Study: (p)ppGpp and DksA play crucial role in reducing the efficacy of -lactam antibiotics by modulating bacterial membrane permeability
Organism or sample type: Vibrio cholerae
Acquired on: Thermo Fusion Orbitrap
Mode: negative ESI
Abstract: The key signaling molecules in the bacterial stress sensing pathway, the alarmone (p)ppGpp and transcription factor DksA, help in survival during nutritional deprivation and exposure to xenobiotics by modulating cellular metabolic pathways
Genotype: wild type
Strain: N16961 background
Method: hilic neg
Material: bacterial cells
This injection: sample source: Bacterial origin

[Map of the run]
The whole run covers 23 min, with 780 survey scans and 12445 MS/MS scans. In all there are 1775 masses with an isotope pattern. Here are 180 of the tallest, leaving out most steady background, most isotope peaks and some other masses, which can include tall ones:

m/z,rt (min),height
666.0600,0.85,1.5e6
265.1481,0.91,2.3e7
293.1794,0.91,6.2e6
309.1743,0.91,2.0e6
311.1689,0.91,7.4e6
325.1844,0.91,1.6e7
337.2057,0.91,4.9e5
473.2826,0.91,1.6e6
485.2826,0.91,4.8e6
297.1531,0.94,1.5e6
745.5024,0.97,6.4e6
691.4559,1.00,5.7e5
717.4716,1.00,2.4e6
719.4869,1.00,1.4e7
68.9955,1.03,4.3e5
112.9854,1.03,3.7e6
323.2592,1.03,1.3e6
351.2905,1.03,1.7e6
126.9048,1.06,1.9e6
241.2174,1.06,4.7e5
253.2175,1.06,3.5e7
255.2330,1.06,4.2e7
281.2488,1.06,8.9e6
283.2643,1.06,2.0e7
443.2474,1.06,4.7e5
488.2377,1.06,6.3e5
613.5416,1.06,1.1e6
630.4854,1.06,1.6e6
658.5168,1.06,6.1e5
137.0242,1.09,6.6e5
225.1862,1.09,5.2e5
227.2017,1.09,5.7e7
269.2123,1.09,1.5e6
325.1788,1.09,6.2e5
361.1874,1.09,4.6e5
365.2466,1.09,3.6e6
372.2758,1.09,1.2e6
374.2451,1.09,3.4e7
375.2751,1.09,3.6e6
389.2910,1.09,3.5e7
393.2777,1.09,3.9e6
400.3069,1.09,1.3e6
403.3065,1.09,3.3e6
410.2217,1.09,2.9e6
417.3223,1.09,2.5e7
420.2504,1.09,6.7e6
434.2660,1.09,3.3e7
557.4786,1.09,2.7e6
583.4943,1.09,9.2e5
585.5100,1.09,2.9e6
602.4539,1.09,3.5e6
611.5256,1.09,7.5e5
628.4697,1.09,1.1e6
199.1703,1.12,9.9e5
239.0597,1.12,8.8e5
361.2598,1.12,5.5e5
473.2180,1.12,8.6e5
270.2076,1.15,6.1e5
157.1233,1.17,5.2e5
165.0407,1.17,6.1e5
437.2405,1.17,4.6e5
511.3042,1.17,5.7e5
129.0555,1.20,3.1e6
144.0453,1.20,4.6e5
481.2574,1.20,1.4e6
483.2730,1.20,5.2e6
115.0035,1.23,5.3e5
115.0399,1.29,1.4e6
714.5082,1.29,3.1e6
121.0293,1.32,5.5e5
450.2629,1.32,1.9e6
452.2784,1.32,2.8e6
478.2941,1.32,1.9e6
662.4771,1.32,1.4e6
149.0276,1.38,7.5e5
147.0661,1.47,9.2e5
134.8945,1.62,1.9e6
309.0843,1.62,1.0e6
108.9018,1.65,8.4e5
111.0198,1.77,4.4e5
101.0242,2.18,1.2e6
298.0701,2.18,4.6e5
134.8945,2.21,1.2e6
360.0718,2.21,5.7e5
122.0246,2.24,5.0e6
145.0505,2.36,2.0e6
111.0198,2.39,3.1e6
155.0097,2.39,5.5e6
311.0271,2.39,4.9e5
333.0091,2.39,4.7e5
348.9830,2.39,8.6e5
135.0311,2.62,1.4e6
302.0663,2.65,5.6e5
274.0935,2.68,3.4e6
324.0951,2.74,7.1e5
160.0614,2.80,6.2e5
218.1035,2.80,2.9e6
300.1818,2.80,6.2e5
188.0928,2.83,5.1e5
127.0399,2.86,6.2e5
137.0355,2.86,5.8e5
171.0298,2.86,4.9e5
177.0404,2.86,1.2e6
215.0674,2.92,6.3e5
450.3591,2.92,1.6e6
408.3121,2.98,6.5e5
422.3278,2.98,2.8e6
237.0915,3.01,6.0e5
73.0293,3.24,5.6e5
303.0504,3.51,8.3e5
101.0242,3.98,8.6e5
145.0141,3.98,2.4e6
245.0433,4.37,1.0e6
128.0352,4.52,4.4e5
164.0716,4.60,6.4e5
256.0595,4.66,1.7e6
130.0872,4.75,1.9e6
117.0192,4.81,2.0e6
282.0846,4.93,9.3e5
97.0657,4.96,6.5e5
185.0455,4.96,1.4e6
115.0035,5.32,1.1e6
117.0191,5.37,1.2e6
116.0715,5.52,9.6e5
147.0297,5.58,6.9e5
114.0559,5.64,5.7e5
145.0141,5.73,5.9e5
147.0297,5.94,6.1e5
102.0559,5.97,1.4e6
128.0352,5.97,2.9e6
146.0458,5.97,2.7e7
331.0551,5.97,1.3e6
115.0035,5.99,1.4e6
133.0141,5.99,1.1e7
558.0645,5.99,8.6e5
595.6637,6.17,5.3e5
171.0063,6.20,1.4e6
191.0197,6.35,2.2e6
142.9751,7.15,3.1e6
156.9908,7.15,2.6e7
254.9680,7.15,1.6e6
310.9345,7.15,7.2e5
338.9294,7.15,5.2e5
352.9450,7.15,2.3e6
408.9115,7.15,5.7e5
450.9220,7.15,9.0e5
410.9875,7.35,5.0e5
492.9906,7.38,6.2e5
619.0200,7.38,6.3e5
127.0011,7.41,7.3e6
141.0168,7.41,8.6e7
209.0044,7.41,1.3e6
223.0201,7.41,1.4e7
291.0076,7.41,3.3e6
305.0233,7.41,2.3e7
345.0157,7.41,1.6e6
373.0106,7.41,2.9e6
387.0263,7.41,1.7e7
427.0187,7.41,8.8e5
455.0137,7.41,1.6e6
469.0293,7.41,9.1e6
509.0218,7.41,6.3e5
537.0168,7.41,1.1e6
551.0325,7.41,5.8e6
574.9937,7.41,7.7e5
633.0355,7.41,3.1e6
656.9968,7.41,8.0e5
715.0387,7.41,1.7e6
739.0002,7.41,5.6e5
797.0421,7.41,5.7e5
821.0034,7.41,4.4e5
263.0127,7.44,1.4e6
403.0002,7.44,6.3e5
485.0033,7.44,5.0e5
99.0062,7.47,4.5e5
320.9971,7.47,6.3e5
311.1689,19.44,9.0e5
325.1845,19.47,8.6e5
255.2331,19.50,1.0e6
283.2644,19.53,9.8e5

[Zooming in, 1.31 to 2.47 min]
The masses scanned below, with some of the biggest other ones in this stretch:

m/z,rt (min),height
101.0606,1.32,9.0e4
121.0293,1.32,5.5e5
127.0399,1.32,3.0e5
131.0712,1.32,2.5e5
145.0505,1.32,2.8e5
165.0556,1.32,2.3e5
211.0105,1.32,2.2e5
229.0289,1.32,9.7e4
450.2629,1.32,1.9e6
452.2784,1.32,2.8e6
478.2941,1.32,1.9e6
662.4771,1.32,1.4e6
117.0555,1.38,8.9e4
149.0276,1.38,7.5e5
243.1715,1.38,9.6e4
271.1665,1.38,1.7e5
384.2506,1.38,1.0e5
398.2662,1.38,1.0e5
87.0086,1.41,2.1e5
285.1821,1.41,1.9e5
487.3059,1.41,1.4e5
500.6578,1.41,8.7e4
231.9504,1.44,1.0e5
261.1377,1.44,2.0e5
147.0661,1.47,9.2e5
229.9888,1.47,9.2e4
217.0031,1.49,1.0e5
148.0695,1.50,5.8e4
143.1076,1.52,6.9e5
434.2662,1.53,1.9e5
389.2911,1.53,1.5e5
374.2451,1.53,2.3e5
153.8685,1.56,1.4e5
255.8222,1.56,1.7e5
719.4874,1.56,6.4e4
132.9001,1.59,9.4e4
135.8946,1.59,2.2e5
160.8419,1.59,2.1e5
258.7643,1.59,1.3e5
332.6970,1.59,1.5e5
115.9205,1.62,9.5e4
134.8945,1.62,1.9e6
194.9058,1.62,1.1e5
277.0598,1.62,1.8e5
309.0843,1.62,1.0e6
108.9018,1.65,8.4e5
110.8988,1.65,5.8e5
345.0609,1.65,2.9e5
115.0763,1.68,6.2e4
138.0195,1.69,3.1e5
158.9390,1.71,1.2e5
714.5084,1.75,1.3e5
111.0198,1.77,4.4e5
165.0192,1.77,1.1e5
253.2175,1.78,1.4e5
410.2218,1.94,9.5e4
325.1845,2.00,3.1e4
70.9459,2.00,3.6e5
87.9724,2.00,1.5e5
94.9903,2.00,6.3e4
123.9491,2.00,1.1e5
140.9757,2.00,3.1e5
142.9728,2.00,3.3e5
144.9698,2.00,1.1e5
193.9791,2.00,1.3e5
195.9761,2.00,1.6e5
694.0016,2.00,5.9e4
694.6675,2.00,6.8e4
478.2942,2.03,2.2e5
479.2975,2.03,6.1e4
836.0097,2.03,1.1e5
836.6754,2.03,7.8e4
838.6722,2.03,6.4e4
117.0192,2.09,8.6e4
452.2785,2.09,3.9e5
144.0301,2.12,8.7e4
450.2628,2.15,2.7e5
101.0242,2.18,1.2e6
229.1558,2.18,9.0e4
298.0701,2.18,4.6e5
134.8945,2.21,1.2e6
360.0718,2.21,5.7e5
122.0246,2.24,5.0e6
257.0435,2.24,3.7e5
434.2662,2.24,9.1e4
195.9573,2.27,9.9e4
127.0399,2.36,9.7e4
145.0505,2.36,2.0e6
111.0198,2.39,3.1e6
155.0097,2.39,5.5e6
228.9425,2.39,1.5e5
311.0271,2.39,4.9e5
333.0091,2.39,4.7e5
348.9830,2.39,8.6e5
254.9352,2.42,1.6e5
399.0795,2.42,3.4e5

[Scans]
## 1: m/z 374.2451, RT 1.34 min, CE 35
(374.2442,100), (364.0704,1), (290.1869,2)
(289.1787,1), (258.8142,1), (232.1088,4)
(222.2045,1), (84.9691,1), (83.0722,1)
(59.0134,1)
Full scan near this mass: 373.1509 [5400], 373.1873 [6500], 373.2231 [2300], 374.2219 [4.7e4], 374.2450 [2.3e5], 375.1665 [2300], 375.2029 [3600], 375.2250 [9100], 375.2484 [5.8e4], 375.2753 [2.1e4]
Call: Ion formula probably C21H32N3O3-.
Assigned peaks:
- 374.2442 C21H32N3O3- precursor
- 290.1869 C16H24N3O2- loss of C5H8O
- 289.1787 C16H23N3O2-•
- 232.1088 C12H14N3O2- loss of C9H18O
- 59.0134 C2H3O2-
Chance of each structure for C21H33N3O3 [M-H]-:
- CC(C)(C)C(=O)Nc1cc(NC(=O)C(C)(C)C)cc(NC(=O)C(C)(C)C)c1 31%
- CC(C)(C)C(=O)Nc1ccc(NC(=O)C(C)(C)C)c(NC(=O)C(C)(C)C)c1 5%
- N-[3,5-bis(2-methylbutanoylamino)phenyl]-2-methylbutanamide, CCC(C)C(=O)Nc1cc(NC(=O)C(C)CC)cc(NC(=O)C(C)CC)c1 3%
- none of these 61%

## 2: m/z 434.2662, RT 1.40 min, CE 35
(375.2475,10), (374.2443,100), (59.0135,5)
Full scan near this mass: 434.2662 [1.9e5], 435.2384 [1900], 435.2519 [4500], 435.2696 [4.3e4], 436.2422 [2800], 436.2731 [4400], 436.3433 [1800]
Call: Ion C23H36N3O5-, likely [M+CH3COO]- of C21H33N3O3; structure open. Likely class: Benzene and substituted derivatives.
Assigned peaks:
- 374.2443 C21H32N3O3- loss of C2H4O2
- 59.0135 C2H3O2-
Chance of each structure for C21H33N3O3 [M+CH3COO]-:
- CC(C)(C)C(=O)Nc1cc(NC(=O)C(C)(C)C)cc(NC(=O)C(C)(C)C)c1 31%
- N-[3,5-bis(3-methylbutanoylamino)phenyl]-3-methylbutanamide, CC(C)CC(=O)Nc1cc(NC(=O)CC(C)C)cc(NC(=O)CC(C)C)c1 4%
- none of these 65%

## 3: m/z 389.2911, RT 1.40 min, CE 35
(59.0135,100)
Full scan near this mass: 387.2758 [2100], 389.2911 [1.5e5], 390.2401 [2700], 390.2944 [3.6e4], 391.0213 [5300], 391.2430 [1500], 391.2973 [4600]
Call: Composition C21H41O6-; not identified further.
Assigned peaks:
- 59.0135 C2H3O2-

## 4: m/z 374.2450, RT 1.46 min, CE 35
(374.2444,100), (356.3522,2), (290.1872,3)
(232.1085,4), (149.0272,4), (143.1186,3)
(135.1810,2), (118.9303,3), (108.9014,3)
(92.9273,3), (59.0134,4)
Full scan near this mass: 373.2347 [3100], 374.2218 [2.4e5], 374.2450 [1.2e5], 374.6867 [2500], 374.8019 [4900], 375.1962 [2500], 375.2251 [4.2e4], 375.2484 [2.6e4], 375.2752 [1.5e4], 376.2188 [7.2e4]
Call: Ion formula probably C21H32N3O3-. This scan alone may not settle the call. The spectrum may be mixed.
Assigned peaks:
- 374.2444 C21H32N3O3- precursor
- 290.1872 C16H24N3O2- loss of C5H8O
- 232.1085 C12H14N3O2- loss of C9H18O
- 143.1186 C7H15N2O-
- 59.0134 C2H3O2-
Chance of each structure for C21H33N3O3 [M-H]-:
- CC(C)(C)C(=O)Nc1cc(NC(=O)C(C)(C)C)cc(NC(=O)C(C)(C)C)c1 19%
- CC(C)(C)C(=O)Nc1ccc(NC(=O)C(C)(C)C)c(NC(=O)C(C)(C)C)c1 3%
- none of these 78%

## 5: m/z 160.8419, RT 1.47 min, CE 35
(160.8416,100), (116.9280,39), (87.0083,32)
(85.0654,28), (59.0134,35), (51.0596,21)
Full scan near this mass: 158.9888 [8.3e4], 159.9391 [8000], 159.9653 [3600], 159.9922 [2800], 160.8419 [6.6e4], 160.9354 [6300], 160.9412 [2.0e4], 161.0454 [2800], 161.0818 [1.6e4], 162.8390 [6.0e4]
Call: Reads as inorganic or metal-containing ion. This scan alone may not settle the call.

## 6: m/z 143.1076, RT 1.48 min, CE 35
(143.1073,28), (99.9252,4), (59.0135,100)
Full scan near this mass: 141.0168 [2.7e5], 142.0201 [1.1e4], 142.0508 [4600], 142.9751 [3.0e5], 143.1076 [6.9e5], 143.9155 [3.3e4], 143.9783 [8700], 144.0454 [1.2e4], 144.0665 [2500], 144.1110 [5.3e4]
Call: Ion C8H15O2-, likely [M-H]- of C8H16O2; structure open.
Assigned peaks:
- 143.1073 C8H15O2- precursor
- 59.0135 C2H3O2- loss of C6H12
Chance of each structure for C8H16O2 [M-H]-:
- octanoate, CCCCCCCC(=O)O 7%
- Hexyl acetate, CCCCCCOC(C)=O 6%
- oct-4-ene-1,2-diol, CCCC=CCC(O)CO 4%
- 3,3-dimethylhexanoic acid, CCCC(C)(C)CC(=O)O 3%
- 3,5-dimethylhexanoic acid, CC(C)CC(C)CC(=O)O 3%
- none of these 77%

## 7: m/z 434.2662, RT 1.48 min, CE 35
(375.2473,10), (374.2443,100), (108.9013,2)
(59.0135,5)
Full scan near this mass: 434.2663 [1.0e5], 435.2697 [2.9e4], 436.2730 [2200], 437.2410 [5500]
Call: Ion C23H36N3O5-, likely [M+CH3COO]- of C21H33N3O3; structure open. Likely class: Benzene and substituted derivatives.
Assigned peaks:
- 374.2443 C21H32N3O3- loss of C2H4O2
- 59.0135 C2H3O2-
Chance of each structure for C21H33N3O3 [M+CH3COO]-:
- CC(C)(C)C(=O)Nc1cc(NC(=O)C(C)(C)C)cc(NC(=O)C(C)(C)C)c1 31%
- N-[3,5-bis(3-methylbutanoylamino)phenyl]-3-methylbutanamide, CC(C)CC(=O)Nc1cc(NC(=O)CC(C)C)cc(NC(=O)CC(C)C)c1 4%
- none of these 65%

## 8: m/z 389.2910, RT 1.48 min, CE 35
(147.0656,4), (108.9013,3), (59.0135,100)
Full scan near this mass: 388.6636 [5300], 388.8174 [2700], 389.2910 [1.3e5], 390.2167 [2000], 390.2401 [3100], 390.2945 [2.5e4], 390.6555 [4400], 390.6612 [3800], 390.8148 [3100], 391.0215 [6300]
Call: Ion formula probably C21H41O6-.
Assigned peaks:
- 147.0656 C6H11O4-
- 59.0135 C2H3O2-

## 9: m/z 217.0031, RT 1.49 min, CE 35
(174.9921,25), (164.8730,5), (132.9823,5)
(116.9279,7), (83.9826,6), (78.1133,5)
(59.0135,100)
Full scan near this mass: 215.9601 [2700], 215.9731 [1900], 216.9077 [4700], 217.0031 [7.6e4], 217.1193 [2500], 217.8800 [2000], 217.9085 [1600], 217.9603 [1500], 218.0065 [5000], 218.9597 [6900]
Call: Precursor loses C2H2O to 174.9921. Tentative formulas, best first: C4H11O6P2-, score 0.22. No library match.

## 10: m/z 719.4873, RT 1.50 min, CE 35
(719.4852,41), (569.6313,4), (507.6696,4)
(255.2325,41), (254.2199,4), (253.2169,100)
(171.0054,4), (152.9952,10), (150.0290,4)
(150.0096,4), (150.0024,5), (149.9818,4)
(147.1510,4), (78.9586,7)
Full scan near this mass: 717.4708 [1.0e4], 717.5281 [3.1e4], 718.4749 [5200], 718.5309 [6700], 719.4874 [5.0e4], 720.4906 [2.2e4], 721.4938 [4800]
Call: Lipid: PG 16:0_16:1 (C38H73O10P, [M-H]-).
Assigned peaks:
- 719.4852 C38H72O10P- precursor
- 255.2325 C16H31O2-
- 253.2169 C16H29O2-
- 152.9952 C3H6O5P-
- 78.9586 O3P-

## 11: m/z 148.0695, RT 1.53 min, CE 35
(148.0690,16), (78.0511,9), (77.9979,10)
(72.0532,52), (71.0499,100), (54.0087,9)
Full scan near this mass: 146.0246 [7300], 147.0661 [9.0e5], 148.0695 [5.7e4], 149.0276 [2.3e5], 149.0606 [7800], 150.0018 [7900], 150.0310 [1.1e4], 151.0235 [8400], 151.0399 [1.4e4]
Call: Ion C6H11O4-, likely [M-H]- of C6H12O4; structure open. The selected precursor is its M+1 isotope peak.

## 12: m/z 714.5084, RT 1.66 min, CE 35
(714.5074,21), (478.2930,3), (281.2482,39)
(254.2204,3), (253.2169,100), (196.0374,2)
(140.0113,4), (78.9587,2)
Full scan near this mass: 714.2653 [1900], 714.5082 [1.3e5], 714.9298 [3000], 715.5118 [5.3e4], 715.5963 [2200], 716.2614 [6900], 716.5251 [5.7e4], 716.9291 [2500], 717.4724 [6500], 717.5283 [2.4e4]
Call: phosphatidylethanolamine; PE 16:1_18:1; C39H74NO8P; [M-H]-. Double-bond positions are not determined.
Assigned peaks:
- 714.5074 C39H73NO8P- precursor
- 281.2482 C18H33O2-
- 253.2169 C16H29O2-

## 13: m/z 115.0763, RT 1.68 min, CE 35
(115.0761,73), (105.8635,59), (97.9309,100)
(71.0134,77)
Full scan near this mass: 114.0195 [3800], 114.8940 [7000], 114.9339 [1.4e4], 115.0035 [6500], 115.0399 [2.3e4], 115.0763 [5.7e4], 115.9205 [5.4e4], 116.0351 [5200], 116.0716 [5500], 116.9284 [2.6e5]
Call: Ion formula probably C6H11O2-. This scan alone may not settle the call. Some main peaks are unassigned, so the spectrum may be mixed.

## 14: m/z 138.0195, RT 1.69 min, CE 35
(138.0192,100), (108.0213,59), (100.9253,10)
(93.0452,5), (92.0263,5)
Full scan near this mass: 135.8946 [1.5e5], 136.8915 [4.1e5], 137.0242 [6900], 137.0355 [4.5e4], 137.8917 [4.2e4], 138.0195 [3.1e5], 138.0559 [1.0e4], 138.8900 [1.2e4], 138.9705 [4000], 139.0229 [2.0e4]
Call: Tentatively 4-Nitrophenol, O=[N+]([O-])c1ccc(O)cc1 (C6H5NO3, [M-H]-).

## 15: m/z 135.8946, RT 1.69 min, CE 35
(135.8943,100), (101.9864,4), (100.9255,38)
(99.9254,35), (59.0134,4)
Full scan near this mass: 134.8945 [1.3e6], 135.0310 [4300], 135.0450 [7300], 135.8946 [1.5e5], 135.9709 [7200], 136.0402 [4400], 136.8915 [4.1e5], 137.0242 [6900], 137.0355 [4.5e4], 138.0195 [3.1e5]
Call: Reads as inorganic or metal-containing ion. This scan alone may not settle the call.

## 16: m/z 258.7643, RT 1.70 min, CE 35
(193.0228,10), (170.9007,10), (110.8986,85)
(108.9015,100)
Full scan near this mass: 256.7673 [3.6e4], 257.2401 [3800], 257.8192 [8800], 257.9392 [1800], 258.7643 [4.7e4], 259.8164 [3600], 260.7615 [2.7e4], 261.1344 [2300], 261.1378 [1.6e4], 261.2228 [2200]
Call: Reads as inorganic or metal-containing ion.

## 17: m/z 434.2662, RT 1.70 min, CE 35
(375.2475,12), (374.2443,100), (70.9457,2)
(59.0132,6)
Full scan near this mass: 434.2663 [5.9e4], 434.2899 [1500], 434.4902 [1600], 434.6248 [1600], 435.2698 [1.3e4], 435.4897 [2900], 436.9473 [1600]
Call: Ion C23H36N3O5-, likely [M+CH3COO]- of C21H33N3O3; structure open. Likely class: Benzene and substituted derivatives.
Assigned peaks:
- 374.2443 C21H32N3O3- loss of C2H4O2
- 59.0132 C2H3O2-
Chance of each structure for C21H33N3O3 [M+CH3COO]-:
- CC(C)(C)C(=O)Nc1cc(NC(=O)C(C)(C)C)cc(NC(=O)C(C)(C)C)c1 31%
- N-[3,5-bis(3-methylbutanoylamino)phenyl]-3-methylbutanamide, CC(C)CC(=O)Nc1cc(NC(=O)CC(C)C)cc(NC(=O)CC(C)C)c1 4%
- none of these 65%

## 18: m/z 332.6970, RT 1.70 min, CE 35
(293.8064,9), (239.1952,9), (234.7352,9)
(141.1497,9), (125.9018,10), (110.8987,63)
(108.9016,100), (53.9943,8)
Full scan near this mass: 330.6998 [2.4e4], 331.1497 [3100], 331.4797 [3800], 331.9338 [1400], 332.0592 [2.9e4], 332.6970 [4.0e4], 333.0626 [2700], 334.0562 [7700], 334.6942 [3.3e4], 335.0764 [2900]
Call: Reads as inorganic or metal-containing ion.

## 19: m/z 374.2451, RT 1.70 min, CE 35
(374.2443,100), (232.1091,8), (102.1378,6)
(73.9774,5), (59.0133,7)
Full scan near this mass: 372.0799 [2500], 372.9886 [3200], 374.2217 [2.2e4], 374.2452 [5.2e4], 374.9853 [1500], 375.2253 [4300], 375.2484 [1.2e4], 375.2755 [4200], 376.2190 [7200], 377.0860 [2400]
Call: Ion C21H32N3O3-, likely [M-H]- of C21H33N3O3; structure open. Likely class: Benzene and substituted derivatives. Another ion of the same compound would help confirm this.
Assigned peaks:
- 374.2443 C21H32N3O3- precursor
- 232.1091 C12H14N3O2- loss of C9H18O
- 59.0133 C2H3O2-

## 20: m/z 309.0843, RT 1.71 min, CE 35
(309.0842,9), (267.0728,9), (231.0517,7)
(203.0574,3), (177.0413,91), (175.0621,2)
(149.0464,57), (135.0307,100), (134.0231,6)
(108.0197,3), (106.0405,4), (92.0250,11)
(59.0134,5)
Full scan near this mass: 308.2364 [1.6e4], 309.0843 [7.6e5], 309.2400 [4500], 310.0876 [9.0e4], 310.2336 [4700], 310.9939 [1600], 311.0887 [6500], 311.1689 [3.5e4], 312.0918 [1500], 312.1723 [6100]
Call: Composition C12H13N4O6-; not identified further.
Assigned peaks:
- 309.0842 C12H13N4O6- precursor
- 267.0728 C10H11N4O5- loss of C2H2O
- 231.0517 C10H7N4O3- loss of C2H6O3
- 177.0413 C7H5N4O2- loss of C5H8O4
- 149.0464 C6H5N4O- loss of C6H8O5
- 135.0307 C5H3N4O- loss of C7H10O5
- 92.0250 C4H2N3-
- 59.0134 C2H3O2-

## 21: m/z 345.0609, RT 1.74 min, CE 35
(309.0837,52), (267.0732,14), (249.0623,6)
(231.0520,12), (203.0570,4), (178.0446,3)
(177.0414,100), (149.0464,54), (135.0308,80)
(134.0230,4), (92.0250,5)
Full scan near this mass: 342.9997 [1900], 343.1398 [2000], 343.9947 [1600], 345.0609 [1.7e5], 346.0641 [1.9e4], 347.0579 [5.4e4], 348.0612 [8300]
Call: Ion C12H14ClN4O6-, likely [M+Cl]- of C12H14N4O6; structure open.
Assigned peaks:
- 309.0837 C12H13N4O6- loss of HCl
- 267.0732 C10H11N4O5- loss of C2H3ClO
- 249.0623 C10H9N4O4- loss of C2H5ClO2
- 231.0520 C10H7N4O3-
- 177.0414 C7H5N4O2- loss of C5H9ClO4
- 149.0464 C6H5N4O- loss of C6H9ClO5
- 135.0308 C5H3N4O-
- 92.0250 C4H2N3-
Chance of each structure for C12H14N4O6 [M+Cl]-:
- CC(=O)OCC1OC(n2cnc3c(=O)[nH]cnc32)C(O)C1O 10%
- none of these 90%

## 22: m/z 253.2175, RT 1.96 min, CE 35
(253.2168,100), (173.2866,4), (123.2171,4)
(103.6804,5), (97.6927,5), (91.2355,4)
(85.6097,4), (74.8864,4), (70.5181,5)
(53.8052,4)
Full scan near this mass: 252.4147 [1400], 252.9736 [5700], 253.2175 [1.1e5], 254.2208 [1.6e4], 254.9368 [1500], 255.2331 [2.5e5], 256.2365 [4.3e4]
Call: Ion formula probably C16H29O2-. This scan alone may not settle the call.

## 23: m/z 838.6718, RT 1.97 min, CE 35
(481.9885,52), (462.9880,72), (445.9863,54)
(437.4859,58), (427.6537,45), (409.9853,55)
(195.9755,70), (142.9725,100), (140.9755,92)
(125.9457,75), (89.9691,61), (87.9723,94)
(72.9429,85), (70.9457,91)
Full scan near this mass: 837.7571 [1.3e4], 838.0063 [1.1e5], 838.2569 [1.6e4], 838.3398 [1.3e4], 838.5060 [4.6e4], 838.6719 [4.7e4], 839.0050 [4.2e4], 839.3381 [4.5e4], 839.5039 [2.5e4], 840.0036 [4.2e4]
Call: Reads as multiply charged ion. Another ion of the same compound would help confirm this. The spectrum may be mixed.

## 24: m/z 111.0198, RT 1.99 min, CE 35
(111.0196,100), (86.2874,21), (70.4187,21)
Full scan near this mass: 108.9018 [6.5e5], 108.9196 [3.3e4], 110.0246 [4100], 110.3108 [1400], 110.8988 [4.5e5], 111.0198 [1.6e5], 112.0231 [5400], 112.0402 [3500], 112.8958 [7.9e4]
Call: Composition C4H3N2O2-; not identified further. This scan alone may not settle the call. The spectrum may be mixed.

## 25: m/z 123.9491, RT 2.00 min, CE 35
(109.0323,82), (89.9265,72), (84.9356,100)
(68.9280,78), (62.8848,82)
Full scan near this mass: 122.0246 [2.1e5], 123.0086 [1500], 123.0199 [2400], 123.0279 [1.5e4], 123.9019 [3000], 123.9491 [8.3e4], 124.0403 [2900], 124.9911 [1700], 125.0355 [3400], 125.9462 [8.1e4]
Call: Reads as inorganic or metal-containing ion.

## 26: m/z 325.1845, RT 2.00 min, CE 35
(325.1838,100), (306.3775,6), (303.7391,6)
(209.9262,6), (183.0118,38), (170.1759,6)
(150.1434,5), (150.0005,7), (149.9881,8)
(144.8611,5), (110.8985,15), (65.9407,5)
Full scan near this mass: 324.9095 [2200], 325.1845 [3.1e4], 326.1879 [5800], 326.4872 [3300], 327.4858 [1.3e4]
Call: Composition C18H29O3S-; not identified further. This scan alone may not settle the call.

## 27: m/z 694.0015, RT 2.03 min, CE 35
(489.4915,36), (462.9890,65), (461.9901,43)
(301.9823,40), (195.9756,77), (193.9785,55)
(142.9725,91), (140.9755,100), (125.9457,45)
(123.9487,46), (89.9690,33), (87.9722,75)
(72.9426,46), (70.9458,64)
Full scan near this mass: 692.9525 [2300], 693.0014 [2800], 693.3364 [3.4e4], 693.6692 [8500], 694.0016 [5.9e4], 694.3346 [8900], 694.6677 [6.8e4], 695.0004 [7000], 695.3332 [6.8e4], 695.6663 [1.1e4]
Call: Reads as inorganic or metal-containing ion. The spectrum may be mixed.

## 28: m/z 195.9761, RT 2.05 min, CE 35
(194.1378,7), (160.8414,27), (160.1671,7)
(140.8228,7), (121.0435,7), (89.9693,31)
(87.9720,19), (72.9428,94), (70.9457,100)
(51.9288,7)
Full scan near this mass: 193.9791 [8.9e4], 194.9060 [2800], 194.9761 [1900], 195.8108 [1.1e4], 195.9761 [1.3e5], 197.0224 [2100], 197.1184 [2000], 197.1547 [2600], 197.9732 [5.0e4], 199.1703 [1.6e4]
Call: Reads as inorganic or metal-containing ion.

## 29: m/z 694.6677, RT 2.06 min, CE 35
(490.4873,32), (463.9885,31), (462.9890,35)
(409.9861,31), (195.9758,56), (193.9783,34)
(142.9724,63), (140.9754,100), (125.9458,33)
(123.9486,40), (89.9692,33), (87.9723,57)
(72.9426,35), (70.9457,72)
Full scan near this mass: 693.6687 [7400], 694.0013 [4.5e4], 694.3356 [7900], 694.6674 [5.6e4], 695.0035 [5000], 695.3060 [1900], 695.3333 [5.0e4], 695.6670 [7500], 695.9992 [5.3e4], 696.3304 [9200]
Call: Reads as inorganic or metal-containing ion. The spectrum may be mixed.

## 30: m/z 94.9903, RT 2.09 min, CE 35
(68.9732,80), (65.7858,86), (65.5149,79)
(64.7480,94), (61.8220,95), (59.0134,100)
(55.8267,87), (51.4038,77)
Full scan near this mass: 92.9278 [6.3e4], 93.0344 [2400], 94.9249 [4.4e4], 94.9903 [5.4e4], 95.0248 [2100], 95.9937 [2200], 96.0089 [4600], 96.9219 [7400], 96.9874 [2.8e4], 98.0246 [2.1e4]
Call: Composition C2H4ClO2-; not identified further. This scan alone may not settle the call. Some main peaks are unassigned, so the spectrum may be mixed.

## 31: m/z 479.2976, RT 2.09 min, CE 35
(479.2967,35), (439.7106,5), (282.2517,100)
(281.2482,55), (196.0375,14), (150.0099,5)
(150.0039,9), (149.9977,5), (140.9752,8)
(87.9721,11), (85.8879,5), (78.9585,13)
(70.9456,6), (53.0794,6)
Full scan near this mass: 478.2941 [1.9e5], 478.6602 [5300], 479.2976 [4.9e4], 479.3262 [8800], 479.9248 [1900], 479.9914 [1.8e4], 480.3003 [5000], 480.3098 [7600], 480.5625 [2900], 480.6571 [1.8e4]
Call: Composition C23H45NO7P-; not identified further. The selected precursor is its M+1 isotope peak.

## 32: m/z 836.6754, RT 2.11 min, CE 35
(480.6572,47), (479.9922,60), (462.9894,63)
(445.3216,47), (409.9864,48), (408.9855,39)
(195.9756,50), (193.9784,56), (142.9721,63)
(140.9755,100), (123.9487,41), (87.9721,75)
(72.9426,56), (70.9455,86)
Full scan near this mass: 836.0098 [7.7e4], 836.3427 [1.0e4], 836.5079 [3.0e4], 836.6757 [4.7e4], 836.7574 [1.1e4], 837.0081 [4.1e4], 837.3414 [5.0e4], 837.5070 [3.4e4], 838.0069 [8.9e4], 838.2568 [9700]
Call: Reads as multiply charged ion. Another ion of the same compound would help confirm this. The spectrum may be mixed.

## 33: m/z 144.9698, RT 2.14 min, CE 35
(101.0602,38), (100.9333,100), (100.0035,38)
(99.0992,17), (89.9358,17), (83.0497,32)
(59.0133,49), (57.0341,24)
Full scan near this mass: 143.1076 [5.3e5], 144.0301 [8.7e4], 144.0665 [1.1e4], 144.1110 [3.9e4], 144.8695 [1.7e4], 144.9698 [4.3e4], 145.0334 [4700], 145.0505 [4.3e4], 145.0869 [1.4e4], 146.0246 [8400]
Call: Reads as inorganic or metal-containing ion. This scan alone may not settle the call. The spectrum may be mixed.

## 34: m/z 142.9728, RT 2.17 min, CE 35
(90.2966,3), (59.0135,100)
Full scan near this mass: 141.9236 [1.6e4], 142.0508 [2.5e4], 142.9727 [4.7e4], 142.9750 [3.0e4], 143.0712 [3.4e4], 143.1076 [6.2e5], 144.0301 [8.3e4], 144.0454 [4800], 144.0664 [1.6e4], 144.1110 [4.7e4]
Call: Reads as inorganic or metal-containing ion. This scan alone may not settle the call. The spectrum may be mixed.

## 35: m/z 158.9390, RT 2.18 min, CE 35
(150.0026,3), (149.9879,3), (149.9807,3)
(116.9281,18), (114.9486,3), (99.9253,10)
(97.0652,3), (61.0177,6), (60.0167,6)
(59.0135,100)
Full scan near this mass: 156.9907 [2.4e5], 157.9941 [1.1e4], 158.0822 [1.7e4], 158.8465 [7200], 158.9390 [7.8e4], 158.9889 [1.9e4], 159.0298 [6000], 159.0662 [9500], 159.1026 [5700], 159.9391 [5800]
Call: Reads as inorganic or metal-containing ion. This scan alone may not settle the call.

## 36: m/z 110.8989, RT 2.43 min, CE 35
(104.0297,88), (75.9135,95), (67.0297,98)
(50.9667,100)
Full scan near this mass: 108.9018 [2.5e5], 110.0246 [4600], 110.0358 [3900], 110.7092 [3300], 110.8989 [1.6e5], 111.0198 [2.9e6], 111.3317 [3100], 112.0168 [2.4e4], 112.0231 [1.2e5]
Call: Reads as inorganic or metal-containing ion. This scan alone may not settle the call. The spectrum may be mixed.

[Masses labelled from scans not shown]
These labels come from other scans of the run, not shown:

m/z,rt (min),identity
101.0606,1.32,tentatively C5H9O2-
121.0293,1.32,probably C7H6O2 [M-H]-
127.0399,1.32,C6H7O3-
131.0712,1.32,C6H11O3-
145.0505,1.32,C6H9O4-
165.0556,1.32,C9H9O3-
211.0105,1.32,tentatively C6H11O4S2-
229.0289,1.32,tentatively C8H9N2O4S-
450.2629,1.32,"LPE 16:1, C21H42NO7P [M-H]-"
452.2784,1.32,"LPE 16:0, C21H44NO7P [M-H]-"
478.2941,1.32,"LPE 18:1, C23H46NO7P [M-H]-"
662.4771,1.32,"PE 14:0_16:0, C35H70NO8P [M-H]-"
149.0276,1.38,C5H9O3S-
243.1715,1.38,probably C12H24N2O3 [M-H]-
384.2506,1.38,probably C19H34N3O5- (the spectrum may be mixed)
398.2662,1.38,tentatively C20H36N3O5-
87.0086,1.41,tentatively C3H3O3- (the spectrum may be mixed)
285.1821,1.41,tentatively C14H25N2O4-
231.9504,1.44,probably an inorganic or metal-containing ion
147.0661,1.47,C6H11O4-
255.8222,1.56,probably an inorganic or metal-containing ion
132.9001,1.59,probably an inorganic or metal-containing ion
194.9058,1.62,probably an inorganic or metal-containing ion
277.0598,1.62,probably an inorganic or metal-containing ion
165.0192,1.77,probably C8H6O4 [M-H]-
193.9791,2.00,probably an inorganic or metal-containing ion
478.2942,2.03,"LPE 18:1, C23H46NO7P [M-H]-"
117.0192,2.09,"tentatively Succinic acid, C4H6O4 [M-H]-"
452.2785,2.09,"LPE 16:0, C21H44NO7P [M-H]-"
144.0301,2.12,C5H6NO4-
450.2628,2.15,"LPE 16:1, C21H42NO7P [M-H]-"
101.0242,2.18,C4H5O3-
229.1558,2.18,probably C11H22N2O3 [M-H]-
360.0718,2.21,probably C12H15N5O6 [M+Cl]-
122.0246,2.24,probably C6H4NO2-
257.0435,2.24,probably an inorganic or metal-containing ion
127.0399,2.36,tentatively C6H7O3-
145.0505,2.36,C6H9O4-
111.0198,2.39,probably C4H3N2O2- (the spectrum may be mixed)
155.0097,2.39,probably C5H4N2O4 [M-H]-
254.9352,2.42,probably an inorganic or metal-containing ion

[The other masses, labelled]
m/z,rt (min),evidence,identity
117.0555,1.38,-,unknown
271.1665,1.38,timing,probably [M+HCOO]- of the molecule that gives 285.1821 (tentatively C12H22N2O2)
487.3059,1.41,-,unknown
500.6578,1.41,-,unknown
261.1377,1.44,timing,probably [M+Cl]- of the molecule that gives 285.1821 (tentatively C12H22N2O2)
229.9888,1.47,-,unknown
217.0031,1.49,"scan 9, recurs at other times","unknown (perhaps background, or a peak's tail)"
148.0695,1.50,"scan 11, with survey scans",probably an isotope peak of 147.0661
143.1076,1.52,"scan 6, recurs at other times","probably C8H16O2 [M-H]- (perhaps background, or a peak's tail)"
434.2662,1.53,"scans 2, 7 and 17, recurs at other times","probably C21H33N3O3 [M+CH3COO]- (perhaps background, or a peak's tail)"
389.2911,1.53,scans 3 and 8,C21H41O6-
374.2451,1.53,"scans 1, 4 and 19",probably C21H33N3O3 [M-H]-
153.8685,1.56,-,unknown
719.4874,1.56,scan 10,"PG 16:0_16:1 or its isomer BMP, C38H73O10P [M-H]-"
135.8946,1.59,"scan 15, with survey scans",probably an isotope peak of 134.8945
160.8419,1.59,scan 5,probably an inorganic or metal-containing ion
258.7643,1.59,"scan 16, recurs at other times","probably an inorganic or metal-containing ion (perhaps background, or a peak's tail)"
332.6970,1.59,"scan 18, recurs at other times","probably an inorganic or metal-containing ion (perhaps background, or a peak's tail)"
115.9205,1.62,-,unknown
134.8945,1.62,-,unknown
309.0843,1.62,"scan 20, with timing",probably [M-H]- of the molecule that gives 345.0609 (C12H14N4O6)
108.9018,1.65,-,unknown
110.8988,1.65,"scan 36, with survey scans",probably an isotope peak of 108.9018
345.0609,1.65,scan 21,probably C12H14N4O6 [M+Cl]-
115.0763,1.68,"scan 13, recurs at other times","tentatively C6H11O2- (the spectrum may be mixed) (perhaps background, or a peak's tail)"
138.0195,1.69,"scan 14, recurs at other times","tentatively 4-Nitrophenol, C6H5NO3 [M-H]-, usually a lab contaminant (perhaps background, or a peak's tail)"
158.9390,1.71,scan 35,probably an inorganic or metal-containing ion
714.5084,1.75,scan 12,"PE 16:1_18:1, C39H74NO8P [M-H]-"
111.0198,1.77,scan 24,probably C4H3N2O2- (the spectrum may be mixed)
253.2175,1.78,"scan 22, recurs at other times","tentatively C16H29O2- (perhaps background, or a peak's tail)"
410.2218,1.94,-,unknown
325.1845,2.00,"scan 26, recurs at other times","probably C18H29O3S- (perhaps background, or a peak's tail)"
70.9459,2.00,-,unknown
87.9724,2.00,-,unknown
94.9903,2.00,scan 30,probably C2H4ClO2- (the spectrum may be mixed)
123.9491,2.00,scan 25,probably an inorganic or metal-containing ion
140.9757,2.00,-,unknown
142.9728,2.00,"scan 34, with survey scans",probably an isotope peak of 140.9757
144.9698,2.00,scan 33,probably an inorganic or metal-containing ion
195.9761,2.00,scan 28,probably an inorganic or metal-containing ion
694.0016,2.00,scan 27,probably an inorganic or metal-containing ion
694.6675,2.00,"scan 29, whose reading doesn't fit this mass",unknown
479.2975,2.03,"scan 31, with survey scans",probably an isotope peak of 478.2942
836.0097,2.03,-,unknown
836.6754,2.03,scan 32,probably a multiply charged ion
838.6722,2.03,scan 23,probably a multiply charged ion
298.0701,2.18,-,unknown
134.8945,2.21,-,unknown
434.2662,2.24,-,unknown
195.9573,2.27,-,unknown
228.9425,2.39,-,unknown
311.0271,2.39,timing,probably [2M-H]- of the molecule that gives 155.0097 (C5H4N2O4)
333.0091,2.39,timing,probably [2M+Na-2H]- of the molecule that gives 155.0097 (C5H4N2O4)
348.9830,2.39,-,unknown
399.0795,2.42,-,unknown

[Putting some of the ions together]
- At 1.41 min, 3 masses probably come from one molecule, C12H22N2O2: 285.1821 [M+CH3COO]-, 271.1665 [M+HCOO]- and 261.1377 [M+Cl]-.
- At 1.65 min, 2 masses probably come from one molecule, C12H14N4O6: 345.0609 [M+Cl]- and 309.0843 [M-H]-.
- At 2.39 min, 3 masses probably come from one molecule, C5H4N2O4: 155.0097 [M-H]-, 311.0271 [2M-H]- and 333.0091 [2M+Na-2H]-.